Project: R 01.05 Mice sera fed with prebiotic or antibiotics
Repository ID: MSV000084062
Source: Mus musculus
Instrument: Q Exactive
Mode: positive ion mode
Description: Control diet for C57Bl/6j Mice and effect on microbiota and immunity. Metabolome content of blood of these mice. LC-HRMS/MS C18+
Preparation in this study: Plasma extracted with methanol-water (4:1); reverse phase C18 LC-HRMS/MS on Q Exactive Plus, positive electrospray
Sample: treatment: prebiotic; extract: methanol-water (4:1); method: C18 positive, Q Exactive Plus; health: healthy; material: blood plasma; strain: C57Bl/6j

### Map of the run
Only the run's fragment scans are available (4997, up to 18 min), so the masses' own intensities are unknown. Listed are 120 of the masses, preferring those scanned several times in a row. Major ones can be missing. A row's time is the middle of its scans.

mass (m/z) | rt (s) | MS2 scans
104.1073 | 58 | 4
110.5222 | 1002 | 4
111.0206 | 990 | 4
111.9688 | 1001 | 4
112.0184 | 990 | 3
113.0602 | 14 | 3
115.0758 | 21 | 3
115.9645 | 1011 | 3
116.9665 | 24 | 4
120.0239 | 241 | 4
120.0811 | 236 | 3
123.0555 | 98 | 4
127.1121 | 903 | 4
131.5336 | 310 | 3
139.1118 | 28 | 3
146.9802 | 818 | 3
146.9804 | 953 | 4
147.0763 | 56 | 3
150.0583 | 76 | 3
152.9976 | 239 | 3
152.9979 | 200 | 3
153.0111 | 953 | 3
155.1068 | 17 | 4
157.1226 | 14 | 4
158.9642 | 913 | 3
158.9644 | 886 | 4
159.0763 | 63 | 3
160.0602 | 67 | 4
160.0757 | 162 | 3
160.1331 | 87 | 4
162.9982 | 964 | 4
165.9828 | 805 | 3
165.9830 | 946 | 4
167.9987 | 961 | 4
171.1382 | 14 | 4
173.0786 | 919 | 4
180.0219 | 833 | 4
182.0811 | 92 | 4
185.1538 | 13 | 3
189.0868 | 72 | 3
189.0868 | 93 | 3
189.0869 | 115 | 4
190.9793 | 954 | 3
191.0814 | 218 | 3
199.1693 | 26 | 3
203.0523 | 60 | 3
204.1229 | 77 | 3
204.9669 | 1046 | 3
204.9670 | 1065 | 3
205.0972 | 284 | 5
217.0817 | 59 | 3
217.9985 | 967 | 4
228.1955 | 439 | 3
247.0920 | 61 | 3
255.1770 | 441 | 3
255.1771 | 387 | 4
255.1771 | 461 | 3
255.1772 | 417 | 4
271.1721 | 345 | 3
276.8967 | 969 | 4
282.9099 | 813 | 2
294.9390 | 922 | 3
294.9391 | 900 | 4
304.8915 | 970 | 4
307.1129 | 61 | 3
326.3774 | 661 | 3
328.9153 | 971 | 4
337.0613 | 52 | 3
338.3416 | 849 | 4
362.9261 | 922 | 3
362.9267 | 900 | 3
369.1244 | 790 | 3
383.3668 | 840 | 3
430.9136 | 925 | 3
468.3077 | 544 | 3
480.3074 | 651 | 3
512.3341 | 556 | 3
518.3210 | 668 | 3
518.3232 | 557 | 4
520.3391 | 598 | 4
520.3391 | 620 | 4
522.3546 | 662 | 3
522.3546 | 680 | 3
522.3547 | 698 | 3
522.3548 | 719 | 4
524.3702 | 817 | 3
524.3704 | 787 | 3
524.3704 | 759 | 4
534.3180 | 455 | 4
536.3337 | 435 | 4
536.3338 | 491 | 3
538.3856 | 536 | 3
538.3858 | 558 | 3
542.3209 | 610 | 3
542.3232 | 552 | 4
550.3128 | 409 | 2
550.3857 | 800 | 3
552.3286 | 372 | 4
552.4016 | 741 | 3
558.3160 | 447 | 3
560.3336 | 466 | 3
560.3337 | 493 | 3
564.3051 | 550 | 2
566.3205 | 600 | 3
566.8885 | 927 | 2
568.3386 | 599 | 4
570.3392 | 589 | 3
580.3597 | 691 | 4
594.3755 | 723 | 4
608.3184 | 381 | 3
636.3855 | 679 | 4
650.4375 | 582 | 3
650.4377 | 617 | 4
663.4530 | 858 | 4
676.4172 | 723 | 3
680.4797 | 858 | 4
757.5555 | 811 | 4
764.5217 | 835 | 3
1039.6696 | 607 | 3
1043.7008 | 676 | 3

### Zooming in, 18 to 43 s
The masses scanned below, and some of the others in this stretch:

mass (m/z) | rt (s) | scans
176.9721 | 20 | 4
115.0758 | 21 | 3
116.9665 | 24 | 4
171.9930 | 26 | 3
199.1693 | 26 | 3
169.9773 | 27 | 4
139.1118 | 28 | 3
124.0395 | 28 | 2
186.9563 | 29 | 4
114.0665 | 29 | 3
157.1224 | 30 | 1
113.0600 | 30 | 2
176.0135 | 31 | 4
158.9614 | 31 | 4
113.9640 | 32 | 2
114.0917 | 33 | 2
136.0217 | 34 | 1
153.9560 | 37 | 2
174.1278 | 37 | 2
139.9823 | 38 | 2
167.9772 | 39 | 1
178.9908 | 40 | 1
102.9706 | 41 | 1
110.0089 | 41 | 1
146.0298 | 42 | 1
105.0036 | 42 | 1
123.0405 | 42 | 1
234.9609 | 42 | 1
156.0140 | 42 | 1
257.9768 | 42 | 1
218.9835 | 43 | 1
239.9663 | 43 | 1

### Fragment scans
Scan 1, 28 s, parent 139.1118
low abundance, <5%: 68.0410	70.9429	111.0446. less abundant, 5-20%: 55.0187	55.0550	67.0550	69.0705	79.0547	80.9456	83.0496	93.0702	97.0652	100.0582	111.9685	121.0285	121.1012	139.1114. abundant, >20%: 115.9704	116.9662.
Composition C9H15O+; not identified further. Some main peaks are unassigned, so the spectrum may be mixed.

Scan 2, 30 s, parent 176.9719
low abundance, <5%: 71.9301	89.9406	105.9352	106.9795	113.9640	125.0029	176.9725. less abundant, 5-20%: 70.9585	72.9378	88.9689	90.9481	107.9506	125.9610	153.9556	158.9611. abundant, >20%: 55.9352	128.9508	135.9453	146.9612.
Reads as inorganic or metal-containing ion. Confidence 0.80.

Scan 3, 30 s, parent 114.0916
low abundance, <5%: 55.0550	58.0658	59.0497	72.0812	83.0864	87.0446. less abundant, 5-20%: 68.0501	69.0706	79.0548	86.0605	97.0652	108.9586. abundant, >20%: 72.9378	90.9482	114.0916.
Ion C6H12NO+, likely [M+H]+ of C6H11NO; structure open.

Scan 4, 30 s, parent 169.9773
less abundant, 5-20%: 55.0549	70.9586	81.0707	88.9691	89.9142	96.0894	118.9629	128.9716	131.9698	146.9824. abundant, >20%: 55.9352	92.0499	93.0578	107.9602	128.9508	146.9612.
Reads as inorganic or metal-containing ion. Confidence 0.80.

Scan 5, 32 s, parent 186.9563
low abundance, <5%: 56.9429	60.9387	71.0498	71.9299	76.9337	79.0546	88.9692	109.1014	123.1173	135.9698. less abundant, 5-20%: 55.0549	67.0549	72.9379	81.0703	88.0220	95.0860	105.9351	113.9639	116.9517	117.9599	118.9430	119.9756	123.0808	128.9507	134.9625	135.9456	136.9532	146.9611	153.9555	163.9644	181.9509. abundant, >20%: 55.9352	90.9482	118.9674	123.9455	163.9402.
Reads as inorganic or metal-containing ion. Confidence 0.80.

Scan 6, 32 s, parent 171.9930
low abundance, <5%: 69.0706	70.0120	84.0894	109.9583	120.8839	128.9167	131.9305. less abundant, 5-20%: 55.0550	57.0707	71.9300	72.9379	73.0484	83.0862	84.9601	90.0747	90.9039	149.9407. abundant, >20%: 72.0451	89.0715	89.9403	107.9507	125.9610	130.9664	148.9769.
Reads as inorganic or metal-containing ion. Confidence 0.80.

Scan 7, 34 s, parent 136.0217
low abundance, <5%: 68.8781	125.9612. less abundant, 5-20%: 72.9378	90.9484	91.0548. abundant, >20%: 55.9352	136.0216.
Reads as inorganic or metal-containing ion. Confidence 0.80.

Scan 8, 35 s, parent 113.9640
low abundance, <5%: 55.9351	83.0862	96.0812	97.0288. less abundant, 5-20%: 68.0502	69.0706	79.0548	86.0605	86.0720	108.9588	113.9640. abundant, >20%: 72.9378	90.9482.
Probably not a sample metabolite as such: iron adduct ion, FeC2H4NO+. Confidence 0.97.

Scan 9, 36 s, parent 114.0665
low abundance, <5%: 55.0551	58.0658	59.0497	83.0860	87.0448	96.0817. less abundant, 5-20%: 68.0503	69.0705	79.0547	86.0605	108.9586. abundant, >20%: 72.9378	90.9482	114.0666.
Tentative composition C4H8N3O+.

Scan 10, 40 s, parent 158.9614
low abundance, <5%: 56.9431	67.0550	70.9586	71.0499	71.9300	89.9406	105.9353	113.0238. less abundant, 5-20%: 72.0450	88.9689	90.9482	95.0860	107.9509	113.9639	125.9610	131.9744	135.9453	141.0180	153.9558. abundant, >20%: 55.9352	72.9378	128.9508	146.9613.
Reads as salt cluster ion. Confidence 0.80.

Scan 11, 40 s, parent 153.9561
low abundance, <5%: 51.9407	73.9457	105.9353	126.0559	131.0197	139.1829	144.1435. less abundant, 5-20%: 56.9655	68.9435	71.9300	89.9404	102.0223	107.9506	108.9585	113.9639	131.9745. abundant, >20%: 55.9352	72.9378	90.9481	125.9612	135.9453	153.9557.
Reads as inorganic or metal-containing ion. Confidence 0.80.

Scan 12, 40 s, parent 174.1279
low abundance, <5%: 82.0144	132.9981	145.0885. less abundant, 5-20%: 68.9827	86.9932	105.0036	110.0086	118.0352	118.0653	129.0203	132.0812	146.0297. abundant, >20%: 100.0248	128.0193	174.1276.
Tentative composition C12H16N+. A better scan would help confirm this. Some main peaks are unassigned, so the spectrum may be mixed.

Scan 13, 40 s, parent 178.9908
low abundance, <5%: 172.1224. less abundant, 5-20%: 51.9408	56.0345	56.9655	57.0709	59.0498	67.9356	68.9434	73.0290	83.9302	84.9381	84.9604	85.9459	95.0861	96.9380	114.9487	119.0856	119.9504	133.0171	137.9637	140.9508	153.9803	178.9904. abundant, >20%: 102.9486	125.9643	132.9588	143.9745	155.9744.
Reads as inorganic or metal-containing ion. Confidence 0.65.

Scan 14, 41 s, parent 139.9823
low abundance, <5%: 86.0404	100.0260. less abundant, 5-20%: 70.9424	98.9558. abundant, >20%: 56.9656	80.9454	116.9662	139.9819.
Reads as inorganic or metal-containing ion. Confidence 0.80.

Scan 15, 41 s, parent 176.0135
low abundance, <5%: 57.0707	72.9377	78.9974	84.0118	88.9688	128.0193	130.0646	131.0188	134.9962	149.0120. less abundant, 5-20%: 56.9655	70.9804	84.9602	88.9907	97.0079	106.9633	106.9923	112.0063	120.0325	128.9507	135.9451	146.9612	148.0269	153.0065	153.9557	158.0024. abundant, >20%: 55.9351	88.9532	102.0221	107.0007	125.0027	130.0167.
Probably not a sample metabolite as such: calcium adduct ion, CaC3H9N4Cl+. Confidence 0.51.

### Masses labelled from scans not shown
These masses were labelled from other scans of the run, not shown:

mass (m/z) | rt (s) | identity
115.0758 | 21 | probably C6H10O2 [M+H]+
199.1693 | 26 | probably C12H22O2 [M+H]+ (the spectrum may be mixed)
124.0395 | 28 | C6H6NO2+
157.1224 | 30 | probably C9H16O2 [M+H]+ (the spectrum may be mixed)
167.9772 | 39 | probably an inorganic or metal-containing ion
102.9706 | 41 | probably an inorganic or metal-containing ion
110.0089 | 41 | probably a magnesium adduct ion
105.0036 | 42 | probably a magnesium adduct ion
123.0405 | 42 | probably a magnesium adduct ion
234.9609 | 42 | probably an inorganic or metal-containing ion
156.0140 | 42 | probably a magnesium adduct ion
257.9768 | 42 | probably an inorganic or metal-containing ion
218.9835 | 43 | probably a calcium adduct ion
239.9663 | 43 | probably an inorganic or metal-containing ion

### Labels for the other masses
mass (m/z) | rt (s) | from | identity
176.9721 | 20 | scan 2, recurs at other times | probably an inorganic or metal-containing ion (perhaps background, or a peak's tail)
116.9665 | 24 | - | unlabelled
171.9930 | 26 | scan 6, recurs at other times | probably an inorganic or metal-containing ion (perhaps background, or a peak's tail)
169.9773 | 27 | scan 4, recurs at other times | probably an inorganic or metal-containing ion (perhaps background, or a peak's tail)
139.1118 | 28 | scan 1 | probably C9H15O+ (the spectrum may be mixed)
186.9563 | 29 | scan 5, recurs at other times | probably an inorganic or metal-containing ion (perhaps background, or a peak's tail)
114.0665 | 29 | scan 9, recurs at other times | tentatively C4H8N3O+ (perhaps background, or a peak's tail)
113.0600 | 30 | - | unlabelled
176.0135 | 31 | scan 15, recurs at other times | probably a calcium adduct ion (perhaps background, or a peak's tail)
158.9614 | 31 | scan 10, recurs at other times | probably a salt cluster ion (perhaps background, or a peak's tail)
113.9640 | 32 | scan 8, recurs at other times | probably an iron adduct ion (perhaps background, or a peak's tail)
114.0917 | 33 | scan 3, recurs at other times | probably C6H11NO [M+H]+ (perhaps background, or a peak's tail)
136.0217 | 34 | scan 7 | probably an inorganic or metal-containing ion
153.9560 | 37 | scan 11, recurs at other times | probably an inorganic or metal-containing ion (perhaps background, or a peak's tail)
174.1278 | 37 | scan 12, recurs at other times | tentatively C12H16N+ (the spectrum may be mixed) (perhaps background, or a peak's tail)
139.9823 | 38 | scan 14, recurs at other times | probably an inorganic or metal-containing ion (perhaps background, or a peak's tail)
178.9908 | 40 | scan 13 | probably an inorganic or metal-containing ion
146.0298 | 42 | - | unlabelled